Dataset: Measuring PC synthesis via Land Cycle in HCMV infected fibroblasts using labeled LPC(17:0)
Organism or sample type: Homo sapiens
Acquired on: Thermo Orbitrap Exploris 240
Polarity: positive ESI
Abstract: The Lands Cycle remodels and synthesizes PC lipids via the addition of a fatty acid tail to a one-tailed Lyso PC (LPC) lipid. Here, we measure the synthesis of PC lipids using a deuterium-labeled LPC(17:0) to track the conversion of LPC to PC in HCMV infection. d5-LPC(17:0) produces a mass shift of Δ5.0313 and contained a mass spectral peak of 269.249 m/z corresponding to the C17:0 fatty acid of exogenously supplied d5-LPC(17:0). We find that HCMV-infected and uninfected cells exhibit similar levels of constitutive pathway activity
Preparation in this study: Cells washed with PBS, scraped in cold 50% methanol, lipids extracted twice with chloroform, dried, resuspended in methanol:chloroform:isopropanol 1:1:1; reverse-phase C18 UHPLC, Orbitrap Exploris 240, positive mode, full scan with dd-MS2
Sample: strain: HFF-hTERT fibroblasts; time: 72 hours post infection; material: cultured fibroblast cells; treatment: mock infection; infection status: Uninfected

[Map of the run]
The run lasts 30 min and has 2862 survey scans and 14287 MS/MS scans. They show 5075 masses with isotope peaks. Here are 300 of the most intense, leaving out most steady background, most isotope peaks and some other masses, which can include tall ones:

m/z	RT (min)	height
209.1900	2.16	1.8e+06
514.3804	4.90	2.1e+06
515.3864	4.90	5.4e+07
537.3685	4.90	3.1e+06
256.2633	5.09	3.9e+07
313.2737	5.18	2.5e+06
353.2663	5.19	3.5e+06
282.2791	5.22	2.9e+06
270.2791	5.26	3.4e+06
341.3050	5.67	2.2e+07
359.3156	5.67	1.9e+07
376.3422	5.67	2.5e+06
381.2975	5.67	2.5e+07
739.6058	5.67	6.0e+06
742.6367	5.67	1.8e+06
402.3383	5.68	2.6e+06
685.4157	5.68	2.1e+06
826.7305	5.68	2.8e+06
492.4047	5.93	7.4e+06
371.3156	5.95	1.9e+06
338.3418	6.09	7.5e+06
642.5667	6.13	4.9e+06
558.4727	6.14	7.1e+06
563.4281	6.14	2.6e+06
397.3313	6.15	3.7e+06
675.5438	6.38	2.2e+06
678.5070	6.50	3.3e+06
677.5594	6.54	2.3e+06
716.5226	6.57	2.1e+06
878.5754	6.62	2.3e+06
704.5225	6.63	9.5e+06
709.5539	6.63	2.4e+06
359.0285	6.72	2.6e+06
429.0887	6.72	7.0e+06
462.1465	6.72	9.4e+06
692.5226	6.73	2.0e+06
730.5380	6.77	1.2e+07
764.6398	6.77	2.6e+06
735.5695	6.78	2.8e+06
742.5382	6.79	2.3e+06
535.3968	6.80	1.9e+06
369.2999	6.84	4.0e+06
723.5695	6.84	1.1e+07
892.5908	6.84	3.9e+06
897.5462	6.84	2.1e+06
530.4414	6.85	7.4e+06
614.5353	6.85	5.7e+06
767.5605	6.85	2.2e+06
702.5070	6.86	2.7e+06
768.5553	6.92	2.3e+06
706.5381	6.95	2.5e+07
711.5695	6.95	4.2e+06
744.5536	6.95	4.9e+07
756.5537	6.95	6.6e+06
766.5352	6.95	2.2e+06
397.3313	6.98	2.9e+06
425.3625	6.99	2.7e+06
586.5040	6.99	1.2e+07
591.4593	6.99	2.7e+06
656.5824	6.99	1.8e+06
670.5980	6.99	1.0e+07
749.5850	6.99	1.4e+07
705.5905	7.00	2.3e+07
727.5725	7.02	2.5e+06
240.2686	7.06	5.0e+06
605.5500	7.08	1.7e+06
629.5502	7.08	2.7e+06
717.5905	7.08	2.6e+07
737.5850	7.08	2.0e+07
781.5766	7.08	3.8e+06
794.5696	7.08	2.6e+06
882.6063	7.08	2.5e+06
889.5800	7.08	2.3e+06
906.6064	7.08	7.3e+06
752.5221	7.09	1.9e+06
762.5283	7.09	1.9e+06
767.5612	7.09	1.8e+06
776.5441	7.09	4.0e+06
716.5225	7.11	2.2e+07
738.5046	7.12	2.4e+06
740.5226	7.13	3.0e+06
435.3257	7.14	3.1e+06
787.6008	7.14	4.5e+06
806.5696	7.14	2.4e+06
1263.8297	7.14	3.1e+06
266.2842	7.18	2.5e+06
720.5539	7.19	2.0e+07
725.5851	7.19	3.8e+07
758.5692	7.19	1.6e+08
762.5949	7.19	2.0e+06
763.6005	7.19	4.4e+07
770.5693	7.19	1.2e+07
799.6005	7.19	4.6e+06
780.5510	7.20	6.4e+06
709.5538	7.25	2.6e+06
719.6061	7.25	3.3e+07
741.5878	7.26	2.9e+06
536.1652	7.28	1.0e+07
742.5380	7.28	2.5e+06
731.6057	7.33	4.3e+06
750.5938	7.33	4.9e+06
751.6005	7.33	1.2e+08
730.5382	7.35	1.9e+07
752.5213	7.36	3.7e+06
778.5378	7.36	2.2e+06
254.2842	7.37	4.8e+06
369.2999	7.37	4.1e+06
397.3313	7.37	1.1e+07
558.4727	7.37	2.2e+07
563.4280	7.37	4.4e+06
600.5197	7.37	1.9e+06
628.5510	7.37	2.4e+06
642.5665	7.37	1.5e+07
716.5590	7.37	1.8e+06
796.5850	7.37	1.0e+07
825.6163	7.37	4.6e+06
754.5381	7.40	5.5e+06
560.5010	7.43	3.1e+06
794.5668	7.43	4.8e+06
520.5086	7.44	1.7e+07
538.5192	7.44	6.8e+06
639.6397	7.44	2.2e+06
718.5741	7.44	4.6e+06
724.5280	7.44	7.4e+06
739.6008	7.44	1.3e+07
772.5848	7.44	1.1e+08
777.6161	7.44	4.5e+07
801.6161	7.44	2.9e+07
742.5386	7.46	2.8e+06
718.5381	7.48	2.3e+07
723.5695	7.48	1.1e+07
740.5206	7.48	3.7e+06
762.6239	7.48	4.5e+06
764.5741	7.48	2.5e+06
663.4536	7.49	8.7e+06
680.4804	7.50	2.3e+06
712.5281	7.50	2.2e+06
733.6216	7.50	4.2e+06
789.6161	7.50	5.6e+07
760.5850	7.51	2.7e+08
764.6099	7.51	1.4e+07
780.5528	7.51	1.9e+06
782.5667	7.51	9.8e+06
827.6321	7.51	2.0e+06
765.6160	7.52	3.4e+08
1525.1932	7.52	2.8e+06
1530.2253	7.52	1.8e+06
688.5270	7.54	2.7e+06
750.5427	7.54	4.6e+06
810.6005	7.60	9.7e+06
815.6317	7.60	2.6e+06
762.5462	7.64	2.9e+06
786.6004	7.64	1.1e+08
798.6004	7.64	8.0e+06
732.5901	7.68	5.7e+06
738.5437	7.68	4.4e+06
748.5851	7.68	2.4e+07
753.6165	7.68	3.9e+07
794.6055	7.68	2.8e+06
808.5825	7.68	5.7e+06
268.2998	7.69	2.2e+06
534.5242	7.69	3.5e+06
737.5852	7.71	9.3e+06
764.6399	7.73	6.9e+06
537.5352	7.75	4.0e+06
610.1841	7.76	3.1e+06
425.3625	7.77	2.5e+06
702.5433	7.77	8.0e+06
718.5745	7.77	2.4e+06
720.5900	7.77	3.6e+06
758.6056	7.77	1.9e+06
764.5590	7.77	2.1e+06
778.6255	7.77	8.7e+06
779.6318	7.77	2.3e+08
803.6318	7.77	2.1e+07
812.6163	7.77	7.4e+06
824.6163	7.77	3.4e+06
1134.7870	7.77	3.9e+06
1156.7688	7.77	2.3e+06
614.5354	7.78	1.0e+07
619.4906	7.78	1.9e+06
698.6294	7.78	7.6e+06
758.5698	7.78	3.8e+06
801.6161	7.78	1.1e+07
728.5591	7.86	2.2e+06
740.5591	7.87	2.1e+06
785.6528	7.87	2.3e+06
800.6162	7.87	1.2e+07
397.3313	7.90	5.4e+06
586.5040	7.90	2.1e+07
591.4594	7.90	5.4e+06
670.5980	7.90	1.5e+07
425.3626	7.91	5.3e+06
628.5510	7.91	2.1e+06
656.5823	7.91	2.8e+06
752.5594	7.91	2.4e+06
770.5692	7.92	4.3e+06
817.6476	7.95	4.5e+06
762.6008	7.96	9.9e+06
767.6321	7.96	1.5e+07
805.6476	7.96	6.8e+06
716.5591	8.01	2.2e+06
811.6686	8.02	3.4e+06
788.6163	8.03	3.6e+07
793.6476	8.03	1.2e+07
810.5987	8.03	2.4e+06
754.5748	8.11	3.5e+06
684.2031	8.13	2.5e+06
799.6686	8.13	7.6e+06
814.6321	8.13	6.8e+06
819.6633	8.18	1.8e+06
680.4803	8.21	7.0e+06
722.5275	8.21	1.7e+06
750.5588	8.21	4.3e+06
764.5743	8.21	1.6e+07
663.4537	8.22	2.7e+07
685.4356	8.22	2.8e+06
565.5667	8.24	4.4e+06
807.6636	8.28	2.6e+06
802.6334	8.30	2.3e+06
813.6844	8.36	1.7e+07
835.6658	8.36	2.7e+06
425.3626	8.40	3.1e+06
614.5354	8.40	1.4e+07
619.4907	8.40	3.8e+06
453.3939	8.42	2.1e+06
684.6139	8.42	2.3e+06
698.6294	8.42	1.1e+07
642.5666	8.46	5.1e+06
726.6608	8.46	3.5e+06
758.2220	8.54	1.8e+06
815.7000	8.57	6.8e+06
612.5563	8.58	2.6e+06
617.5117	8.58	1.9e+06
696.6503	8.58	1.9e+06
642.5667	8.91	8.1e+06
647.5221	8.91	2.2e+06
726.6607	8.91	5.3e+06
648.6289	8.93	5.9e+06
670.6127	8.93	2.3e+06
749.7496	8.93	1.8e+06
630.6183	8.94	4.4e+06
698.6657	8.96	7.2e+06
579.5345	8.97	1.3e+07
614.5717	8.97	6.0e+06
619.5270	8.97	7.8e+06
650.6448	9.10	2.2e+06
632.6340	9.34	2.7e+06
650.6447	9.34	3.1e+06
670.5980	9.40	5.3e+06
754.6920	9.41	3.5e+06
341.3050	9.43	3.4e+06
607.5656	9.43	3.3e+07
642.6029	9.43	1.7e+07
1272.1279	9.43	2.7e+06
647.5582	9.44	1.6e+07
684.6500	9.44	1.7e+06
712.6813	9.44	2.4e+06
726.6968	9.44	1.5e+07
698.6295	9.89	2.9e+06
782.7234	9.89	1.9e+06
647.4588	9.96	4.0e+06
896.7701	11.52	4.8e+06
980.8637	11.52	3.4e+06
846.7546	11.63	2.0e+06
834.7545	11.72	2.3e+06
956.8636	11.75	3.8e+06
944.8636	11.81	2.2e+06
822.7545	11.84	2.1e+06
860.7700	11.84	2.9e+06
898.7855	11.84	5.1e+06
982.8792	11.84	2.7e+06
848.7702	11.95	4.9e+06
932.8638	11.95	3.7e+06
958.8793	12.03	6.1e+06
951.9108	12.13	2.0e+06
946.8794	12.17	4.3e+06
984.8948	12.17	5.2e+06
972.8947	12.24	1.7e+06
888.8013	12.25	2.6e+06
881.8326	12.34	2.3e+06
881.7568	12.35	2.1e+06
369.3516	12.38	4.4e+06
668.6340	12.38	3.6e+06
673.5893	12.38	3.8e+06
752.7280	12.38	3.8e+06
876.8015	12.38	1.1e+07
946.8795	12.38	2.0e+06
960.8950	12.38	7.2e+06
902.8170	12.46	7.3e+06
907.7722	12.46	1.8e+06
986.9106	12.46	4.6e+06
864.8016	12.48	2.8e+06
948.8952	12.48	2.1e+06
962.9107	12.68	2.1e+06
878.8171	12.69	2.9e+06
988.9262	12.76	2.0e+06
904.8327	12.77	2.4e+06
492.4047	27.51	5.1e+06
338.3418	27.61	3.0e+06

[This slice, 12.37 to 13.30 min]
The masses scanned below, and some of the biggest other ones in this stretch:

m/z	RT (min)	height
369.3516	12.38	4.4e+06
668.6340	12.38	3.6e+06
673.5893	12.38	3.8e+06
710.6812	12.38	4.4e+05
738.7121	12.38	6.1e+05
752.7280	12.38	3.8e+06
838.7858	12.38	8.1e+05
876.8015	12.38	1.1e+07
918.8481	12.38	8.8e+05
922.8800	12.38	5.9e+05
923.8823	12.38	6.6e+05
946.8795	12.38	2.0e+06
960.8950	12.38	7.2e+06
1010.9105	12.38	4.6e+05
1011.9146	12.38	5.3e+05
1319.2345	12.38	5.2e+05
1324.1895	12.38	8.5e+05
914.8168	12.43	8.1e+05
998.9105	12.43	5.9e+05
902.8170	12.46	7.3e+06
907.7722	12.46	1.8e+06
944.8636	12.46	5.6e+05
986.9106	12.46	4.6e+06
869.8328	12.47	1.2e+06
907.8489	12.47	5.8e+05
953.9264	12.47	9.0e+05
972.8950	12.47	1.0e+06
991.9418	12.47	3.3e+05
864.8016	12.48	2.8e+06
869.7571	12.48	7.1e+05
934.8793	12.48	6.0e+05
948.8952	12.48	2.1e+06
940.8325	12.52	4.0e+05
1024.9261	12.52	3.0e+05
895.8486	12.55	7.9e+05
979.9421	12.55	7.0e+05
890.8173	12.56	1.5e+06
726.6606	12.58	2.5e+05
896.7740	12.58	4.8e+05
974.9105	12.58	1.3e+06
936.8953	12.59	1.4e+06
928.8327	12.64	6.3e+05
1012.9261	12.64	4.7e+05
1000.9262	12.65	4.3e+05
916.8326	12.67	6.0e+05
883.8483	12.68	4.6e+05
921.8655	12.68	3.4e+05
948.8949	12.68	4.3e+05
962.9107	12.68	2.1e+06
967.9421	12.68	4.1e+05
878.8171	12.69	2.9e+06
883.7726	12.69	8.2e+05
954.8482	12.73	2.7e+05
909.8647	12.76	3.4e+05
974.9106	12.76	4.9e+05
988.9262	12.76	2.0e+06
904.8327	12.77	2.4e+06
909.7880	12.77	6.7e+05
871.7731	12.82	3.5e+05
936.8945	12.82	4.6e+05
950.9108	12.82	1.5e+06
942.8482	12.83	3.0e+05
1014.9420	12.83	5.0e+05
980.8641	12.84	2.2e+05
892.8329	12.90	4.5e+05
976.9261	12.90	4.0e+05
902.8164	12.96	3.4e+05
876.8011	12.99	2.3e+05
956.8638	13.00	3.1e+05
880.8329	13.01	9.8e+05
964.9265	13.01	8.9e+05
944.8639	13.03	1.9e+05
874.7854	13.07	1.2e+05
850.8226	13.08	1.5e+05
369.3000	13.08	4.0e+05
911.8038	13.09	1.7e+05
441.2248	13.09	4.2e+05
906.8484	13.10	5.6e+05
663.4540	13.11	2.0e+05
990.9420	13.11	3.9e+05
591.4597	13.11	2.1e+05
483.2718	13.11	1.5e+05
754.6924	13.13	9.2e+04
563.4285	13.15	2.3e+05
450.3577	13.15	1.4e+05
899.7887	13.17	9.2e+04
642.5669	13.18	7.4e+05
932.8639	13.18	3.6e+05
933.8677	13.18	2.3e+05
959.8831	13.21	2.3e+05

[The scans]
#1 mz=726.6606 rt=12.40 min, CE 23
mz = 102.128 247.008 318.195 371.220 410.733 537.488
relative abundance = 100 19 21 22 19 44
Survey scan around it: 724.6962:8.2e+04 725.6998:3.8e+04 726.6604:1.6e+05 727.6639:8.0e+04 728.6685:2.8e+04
Best ion formula, uncertain: C44H88NO6+. Likely class: Glycerolipids.

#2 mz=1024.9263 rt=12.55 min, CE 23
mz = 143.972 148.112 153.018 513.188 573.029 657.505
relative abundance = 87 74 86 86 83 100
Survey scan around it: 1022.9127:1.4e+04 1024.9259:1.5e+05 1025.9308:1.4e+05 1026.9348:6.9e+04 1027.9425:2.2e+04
Best ion formula, uncertain: C66H122NO6+.

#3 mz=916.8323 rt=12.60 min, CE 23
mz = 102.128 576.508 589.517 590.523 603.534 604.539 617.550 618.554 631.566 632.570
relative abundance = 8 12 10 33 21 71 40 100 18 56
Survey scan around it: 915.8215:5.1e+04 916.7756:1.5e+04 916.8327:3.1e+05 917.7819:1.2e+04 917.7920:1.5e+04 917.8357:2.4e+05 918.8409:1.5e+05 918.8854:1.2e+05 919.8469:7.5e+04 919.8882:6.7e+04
[M+NH4]+ of TG 55:3, C58H106O6 (rule-based lipid annotation).

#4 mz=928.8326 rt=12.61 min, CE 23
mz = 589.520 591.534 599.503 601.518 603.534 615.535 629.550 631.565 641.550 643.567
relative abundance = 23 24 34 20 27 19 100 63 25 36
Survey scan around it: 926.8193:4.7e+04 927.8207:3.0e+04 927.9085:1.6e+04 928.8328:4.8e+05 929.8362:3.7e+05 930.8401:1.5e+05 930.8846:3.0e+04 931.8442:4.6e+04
Level 3: TG 56:4 | C59H106O6 | [M+NH4]+.

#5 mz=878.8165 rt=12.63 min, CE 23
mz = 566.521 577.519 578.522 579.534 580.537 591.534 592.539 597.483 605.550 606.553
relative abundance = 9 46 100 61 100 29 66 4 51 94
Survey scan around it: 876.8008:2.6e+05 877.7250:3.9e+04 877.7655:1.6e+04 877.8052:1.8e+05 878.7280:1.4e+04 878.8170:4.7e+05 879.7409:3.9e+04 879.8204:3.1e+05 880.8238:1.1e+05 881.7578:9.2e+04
triacylglycerol; TG 52:1; C55H104O6; [M+NH4]+. Only the total of carbons and double bonds is known.

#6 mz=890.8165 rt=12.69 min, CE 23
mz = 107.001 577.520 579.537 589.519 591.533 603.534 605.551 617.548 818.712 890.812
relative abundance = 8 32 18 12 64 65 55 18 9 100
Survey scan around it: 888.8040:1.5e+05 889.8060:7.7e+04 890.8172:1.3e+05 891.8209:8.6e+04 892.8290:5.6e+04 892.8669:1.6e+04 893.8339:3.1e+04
Level 3: TG 53:2 | C56H104O6 | [M+NH4]+.

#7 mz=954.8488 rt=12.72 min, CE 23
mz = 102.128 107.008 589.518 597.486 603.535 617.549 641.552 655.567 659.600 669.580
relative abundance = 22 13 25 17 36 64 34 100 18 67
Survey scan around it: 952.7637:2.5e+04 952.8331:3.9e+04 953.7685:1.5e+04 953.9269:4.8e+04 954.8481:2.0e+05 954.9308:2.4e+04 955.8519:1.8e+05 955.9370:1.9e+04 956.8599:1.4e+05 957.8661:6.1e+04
Ion formula C61H112NO6+; adduct and structure open.

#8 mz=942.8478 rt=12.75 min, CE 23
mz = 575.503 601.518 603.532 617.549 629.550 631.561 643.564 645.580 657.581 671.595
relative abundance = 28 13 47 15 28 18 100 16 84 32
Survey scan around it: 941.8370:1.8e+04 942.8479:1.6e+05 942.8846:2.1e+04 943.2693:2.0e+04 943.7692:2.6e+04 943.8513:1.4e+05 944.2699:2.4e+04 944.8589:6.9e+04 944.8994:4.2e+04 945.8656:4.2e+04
Level 3: TG 57:4 | C60H108O6 | [M+NH4]+.

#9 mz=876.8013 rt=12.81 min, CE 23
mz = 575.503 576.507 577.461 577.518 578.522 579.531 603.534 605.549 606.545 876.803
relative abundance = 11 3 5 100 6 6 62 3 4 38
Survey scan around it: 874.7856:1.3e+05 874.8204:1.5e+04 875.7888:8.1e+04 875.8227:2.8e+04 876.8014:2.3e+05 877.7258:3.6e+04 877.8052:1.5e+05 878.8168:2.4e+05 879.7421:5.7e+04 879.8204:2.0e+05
[M+NH4]+ of TG 52:2, C55H102O6 (rule-based lipid annotation).

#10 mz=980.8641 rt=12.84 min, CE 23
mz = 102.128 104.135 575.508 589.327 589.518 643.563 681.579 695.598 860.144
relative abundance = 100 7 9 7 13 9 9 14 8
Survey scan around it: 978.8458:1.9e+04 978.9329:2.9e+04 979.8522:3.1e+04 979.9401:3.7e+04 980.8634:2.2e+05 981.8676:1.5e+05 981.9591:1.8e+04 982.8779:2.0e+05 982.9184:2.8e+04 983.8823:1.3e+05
Ion formula C63H114NO6+; adduct and structure open.

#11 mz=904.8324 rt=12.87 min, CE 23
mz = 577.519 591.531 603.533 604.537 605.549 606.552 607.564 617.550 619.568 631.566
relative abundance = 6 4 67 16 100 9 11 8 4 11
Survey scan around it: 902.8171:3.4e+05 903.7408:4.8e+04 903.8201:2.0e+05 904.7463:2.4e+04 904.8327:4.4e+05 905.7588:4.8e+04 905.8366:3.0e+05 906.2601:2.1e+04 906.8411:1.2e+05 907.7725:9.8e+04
Level 3: TG 54:2 | C57H106O6 | [M+NH4]+.

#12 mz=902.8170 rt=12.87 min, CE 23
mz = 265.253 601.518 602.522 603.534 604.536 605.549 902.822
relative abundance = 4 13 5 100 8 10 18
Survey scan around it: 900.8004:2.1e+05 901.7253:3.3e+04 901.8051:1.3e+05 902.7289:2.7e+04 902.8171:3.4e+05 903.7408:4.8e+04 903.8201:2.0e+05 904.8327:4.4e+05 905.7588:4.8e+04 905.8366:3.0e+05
triacylglycerol; TG 54:3; C57H104O6; [M+NH4]+.

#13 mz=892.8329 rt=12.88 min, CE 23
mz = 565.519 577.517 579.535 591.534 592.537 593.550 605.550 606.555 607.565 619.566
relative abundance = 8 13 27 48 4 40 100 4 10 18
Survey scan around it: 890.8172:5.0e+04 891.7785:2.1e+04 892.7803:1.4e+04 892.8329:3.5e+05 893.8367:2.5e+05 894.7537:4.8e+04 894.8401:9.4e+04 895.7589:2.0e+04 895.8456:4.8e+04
[M+NH4]+ of TG 53:1, C56H106O6 (rule-based lipid annotation).

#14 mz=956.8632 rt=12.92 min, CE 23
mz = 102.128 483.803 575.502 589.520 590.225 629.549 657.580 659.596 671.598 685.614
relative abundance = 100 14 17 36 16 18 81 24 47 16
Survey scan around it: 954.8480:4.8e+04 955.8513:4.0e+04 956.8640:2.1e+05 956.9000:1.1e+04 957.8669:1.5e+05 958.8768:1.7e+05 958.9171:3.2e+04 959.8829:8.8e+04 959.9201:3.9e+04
Ion formula C61H114NO6+; adduct and structure open. Likely class: Glycerolipids.

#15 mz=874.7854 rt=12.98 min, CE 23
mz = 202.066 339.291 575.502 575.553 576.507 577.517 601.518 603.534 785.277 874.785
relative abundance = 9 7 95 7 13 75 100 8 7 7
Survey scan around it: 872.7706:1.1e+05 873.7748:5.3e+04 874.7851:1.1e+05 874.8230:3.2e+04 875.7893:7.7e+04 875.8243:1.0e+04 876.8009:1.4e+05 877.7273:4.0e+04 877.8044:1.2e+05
[M+NH4]+ of TG 52:3, C55H100O6 (rule-based lipid annotation).

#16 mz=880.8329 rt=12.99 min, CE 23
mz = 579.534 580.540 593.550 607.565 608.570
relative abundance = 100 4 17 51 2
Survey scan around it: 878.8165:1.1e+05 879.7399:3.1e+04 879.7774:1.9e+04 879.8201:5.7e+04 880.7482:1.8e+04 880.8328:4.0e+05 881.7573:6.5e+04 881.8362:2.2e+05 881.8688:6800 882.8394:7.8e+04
[M+NH4]+ of TG 52:0, C55H106O6 (rule-based lipid annotation).

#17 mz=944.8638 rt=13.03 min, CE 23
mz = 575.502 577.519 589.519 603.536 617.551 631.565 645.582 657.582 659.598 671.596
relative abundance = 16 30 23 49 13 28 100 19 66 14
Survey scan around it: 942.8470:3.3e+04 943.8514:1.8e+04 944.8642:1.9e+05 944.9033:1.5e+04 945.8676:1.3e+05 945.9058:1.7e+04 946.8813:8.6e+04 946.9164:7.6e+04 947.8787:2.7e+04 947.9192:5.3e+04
Lipid: TG 57:3 (C60H110O6, [M+NH4]+).

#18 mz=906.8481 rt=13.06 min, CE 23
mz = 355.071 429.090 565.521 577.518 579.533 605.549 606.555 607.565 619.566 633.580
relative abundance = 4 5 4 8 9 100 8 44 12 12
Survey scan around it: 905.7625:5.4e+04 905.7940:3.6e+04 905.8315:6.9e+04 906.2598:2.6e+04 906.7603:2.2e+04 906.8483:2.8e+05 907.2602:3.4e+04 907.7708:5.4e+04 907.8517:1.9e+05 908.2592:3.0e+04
Level 3: TG 54:1 | C57H108O6 | [M+NH4]+.

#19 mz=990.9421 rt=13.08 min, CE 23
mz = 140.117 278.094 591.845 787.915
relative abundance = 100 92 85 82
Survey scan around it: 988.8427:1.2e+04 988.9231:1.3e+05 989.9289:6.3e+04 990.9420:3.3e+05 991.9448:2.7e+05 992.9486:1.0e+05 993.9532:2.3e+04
Best ion formula, uncertain: C63H124NO6+. A better scan would help confirm this.

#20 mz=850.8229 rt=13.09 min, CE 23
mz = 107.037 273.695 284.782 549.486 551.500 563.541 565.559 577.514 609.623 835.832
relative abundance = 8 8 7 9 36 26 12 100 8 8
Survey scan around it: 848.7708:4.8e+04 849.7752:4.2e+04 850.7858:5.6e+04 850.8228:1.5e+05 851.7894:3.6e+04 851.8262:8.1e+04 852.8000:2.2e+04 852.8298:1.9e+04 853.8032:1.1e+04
Ion formula C54H108NO5+; adduct and structure open. Much of the strong signal is not assigned to this ion.

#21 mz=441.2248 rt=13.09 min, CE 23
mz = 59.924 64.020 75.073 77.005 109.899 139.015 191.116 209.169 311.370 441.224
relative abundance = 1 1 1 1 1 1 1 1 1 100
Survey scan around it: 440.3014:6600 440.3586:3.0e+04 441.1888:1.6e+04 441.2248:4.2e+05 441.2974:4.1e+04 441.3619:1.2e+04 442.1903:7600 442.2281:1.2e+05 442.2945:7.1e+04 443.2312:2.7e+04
Best ion formula, uncertain: C24H34NaO6+. This ion alone may not settle the call.

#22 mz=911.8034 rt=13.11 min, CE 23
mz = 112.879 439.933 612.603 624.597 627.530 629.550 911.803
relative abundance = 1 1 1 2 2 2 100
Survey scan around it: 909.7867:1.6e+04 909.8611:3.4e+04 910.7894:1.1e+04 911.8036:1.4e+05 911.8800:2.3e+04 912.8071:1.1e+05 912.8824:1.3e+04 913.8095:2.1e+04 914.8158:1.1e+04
Appears at about the same time as scan 18, and together they fit one molecule, C57H108O6, as [M+NH4]+ there and [M+Na]+ here. So this ion is probably C57H108NaO6+.

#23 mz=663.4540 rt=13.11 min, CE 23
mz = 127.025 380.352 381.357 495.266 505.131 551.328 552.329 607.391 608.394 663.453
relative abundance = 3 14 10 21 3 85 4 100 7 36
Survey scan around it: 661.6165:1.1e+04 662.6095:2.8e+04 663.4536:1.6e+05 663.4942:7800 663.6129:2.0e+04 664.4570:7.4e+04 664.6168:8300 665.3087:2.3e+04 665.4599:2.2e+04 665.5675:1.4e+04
Precursor loses C4H8 to 607.391. [M+H]+ of C42H63O4P, probably Tris(2,4-di-tert-butylphenyl)phosphate, CC(C)(C)c1ccc(OP(=O)(Oc2ccc(C(C)(C)C)cc2C(C)(C)C)Oc2ccc(C(C)(C)C)cc2C(C)(C)C)c(C(C)(C)C)c1. Likely class: Organic phosphoric acids and derivatives.
Chance of each structure for C42H63O4P [M+H]+: Tris(2,4-di-tert-butylphenyl)phosphate, CC(C)(C)c1ccc(OP(=O)(Oc2ccc(C(C)(C)C)cc2C(C)(C)C)Oc2ccc(C(C)(C)C)cc2C(C)(C)C)c(C(C)(C)C)c1: 0.78 | not listed: 0.22

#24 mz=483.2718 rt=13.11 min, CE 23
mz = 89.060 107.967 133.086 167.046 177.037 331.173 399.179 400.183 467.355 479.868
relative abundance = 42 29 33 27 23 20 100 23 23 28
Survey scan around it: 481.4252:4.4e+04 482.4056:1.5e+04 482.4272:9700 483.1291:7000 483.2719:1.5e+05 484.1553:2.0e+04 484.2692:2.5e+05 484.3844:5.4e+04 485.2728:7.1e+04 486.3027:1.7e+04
Unknown.

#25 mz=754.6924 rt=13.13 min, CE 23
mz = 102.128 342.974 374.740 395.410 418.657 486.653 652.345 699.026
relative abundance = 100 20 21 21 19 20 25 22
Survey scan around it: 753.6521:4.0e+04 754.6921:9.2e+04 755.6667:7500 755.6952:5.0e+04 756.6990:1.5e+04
Best ion formula, uncertain: C46H92NO6+.

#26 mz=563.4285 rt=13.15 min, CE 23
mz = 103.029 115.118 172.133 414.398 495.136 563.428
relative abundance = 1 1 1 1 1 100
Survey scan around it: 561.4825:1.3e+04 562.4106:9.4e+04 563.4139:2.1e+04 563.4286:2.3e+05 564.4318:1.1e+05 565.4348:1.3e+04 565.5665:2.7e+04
Best ion formula, uncertain: C32H60NaO6+. A better scan would help confirm this.

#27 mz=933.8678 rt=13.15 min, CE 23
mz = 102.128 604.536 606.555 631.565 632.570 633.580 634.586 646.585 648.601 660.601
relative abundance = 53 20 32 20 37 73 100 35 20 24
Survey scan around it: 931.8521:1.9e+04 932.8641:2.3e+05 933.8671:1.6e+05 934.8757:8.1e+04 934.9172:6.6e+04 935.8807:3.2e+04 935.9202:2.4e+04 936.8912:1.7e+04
Ion formula C59H114NO6+; adduct and structure open. What was isolated is the M+1 isotope of that ion.

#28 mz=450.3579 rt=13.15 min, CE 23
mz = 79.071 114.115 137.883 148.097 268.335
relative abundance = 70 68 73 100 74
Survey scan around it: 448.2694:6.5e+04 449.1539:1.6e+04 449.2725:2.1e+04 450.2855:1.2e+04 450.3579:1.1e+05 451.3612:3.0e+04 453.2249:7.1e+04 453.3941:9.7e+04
Best ion formula, uncertain: C27H48NO4+.

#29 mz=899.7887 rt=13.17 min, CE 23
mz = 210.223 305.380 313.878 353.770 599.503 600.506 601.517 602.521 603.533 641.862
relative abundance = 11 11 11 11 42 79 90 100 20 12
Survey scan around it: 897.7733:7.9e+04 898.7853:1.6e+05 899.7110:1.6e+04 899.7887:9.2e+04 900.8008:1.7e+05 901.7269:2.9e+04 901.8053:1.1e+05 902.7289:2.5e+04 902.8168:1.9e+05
Ion formula C57H104NO6+; adduct and structure open. What was isolated is the M+1 isotope of that ion.

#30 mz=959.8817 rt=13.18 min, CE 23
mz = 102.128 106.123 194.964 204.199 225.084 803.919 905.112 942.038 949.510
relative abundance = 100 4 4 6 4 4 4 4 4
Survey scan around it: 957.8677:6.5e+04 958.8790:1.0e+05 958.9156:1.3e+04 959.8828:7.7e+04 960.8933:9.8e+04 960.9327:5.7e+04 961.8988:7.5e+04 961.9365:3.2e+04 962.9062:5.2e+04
Ion formula C61H116NO6+; adduct and structure open. Likely class: Glycerolipids. What was isolated is the M+1 isotope of that ion.

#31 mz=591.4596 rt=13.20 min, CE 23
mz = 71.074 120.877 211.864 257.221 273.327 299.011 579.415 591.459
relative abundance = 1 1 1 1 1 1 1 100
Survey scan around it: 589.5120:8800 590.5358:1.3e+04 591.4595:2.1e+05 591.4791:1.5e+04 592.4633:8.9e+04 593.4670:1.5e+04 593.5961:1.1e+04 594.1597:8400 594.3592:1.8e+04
Best ion formula, uncertain: C34H64NaO6+. A better scan would help confirm this.

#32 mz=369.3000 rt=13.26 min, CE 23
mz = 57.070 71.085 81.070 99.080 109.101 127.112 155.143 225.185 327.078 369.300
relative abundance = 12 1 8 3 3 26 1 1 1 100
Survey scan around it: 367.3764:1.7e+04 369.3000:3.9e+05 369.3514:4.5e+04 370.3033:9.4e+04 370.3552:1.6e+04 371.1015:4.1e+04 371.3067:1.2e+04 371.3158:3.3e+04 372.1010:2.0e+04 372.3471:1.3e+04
Ion formula C22H41O4+; adduct and structure open. Likely class: Fatty Acyls. May be an in-source fragment.

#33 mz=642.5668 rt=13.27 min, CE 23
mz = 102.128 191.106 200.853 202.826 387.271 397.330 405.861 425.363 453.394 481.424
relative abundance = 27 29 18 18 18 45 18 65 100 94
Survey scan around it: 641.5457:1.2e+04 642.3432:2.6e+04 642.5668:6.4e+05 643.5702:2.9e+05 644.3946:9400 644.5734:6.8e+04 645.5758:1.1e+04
Ion formula C38H76NO6+; adduct and structure open.

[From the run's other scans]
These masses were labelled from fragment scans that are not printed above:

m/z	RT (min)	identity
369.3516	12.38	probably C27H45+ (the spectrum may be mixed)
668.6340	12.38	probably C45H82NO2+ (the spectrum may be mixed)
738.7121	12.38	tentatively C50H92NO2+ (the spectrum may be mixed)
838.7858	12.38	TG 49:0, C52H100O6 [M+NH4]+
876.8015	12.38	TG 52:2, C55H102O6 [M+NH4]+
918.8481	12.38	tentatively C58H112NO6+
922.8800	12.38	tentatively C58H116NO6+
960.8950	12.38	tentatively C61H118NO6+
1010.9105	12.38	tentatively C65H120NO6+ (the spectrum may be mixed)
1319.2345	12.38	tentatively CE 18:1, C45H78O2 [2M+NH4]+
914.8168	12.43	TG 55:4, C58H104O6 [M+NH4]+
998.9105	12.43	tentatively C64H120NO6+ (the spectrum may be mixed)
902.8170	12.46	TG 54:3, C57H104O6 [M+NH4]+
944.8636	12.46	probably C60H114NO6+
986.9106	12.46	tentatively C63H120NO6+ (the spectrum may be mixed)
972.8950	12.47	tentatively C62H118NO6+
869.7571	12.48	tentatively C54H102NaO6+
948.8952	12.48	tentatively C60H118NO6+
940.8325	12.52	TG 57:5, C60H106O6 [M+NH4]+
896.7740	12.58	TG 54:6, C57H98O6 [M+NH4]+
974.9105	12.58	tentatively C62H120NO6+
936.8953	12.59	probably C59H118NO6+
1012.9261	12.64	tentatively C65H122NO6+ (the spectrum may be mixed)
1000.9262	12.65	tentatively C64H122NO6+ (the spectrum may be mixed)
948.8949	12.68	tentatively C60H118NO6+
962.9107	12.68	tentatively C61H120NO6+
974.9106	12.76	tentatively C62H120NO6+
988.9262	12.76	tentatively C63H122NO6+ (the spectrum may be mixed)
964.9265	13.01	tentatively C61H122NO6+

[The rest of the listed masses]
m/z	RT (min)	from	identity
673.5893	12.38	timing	probably [M+Na]+ of the molecule that gives 668.6340 (C45H78O2)
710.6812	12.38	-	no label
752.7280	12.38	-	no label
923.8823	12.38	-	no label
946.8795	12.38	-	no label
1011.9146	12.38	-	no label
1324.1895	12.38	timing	probably [2M+Na]+ of the molecule that gives 1319.2345 (tentatively CE 18:1)
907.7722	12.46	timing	probably [M+Na]+ of the molecule that gives 902.8170 (TG 54:3)
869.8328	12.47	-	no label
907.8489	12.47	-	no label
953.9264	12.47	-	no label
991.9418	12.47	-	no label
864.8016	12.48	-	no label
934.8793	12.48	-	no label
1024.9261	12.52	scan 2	tentatively C66H122NO6+
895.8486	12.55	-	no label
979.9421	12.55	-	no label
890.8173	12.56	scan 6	TG 53:2, C56H104O6 [M+NH4]+
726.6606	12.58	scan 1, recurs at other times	tentatively C44H88NO6+ (perhaps background, or a peak's tail)
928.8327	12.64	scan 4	TG 56:4, C59H106O6 [M+NH4]+
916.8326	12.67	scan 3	TG 55:3, C58H106O6 [M+NH4]+
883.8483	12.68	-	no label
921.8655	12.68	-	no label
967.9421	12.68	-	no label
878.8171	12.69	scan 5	TG 52:1, C55H104O6 [M+NH4]+
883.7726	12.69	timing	probably [M+Na]+ of the molecule that gives 878.8171 (TG 52:1)
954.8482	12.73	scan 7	C61H112NO6+
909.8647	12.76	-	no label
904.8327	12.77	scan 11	TG 54:2, C57H106O6 [M+NH4]+
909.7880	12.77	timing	probably [M+Na]+ of the molecule that gives 904.8327 (TG 54:2)
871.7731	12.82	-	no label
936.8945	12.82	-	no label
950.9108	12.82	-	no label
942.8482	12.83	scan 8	TG 57:4, C60H108O6 [M+NH4]+
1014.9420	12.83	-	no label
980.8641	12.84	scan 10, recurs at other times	C63H114NO6+ (perhaps background, or a peak's tail)
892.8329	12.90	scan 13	TG 53:1, C56H106O6 [M+NH4]+
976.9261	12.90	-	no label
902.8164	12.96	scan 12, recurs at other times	TG 54:3, C57H104O6 [M+NH4]+ (perhaps background, or a peak's tail)
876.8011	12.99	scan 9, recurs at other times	TG 52:2, C55H102O6 [M+NH4]+ (perhaps background, or a peak's tail)
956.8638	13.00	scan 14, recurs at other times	C61H114NO6+ (perhaps background, or a peak's tail)
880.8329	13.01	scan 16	TG 52:0, C55H106O6 [M+NH4]+
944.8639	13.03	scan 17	TG 57:3, C60H110O6 [M+NH4]+
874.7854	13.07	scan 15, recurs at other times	TG 52:3, C55H100O6 [M+NH4]+ (perhaps background, or a peak's tail)
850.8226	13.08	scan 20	probably C54H108NO5+ (the spectrum may be mixed)
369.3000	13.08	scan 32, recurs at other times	C22H41O4+ (perhaps background, or a peak's tail)
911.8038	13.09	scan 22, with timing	probably [M+Na]+ of the molecule that gives 906.8484 (TG 54:1)
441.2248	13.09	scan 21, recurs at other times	tentatively C24H34NaO6+ (perhaps background, or a peak's tail)
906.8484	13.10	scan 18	TG 54:1, C57H108O6 [M+NH4]+
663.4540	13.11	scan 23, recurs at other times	likely Tris(2,4-di-tert-butylphenyl)phosphate, C42H63O4P [M+H]+, usually a lab contaminant (perhaps background, or a peak's tail)
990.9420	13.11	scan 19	tentatively C63H124NO6+
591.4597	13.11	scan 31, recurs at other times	tentatively C34H64NaO6+ (perhaps background, or a peak's tail)
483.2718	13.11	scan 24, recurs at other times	no label (perhaps background, or a peak's tail)
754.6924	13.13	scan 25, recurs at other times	tentatively C46H92NO6+ (perhaps background, or a peak's tail)
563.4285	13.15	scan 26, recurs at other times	tentatively C32H60NaO6+ (perhaps background, or a peak's tail)
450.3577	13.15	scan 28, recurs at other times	tentatively C27H48NO4+ (perhaps background, or a peak's tail)
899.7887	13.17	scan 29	perhaps an isotope peak of C57H104NO6+
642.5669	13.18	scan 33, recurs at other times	C38H76NO6+ (perhaps background, or a peak's tail)
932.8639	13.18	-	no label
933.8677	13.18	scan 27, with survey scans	probably an isotope peak of 932.8639
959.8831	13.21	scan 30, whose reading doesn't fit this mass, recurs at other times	no label (perhaps background, or a peak's tail)

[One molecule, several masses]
- At 12.38 min, 2 masses probably come from one molecule, tentatively CE 18:1 (C45H78O2): 1319.2345 [2M+NH4]+ and 1324.1895 [2M+Na]+.
- At 12.38 min, 2 masses probably come from one molecule, C45H78O2: 668.6340 [M+NH4]+ and 673.5893 [M+Na]+.
- At 12.46 min, 2 masses probably come from one molecule, TG 54:3 (C57H104O6): 902.8170 [M+NH4]+ and 907.7722 [M+Na]+.
- At 12.69 min, 2 masses probably come from one molecule, TG 52:1 (C55H104O6): 878.8171 [M+NH4]+ and 883.7726 [M+Na]+.
- At 12.77 min, 2 masses probably come from one molecule, TG 54:2 (C57H106O6): 904.8327 [M+NH4]+ and 909.7880 [M+Na]+.
- At 13.10 min, 2 masses probably come from one molecule, TG 54:1 (C57H108O6): 906.8484 [M+NH4]+ and 911.8038 [M+Na]+.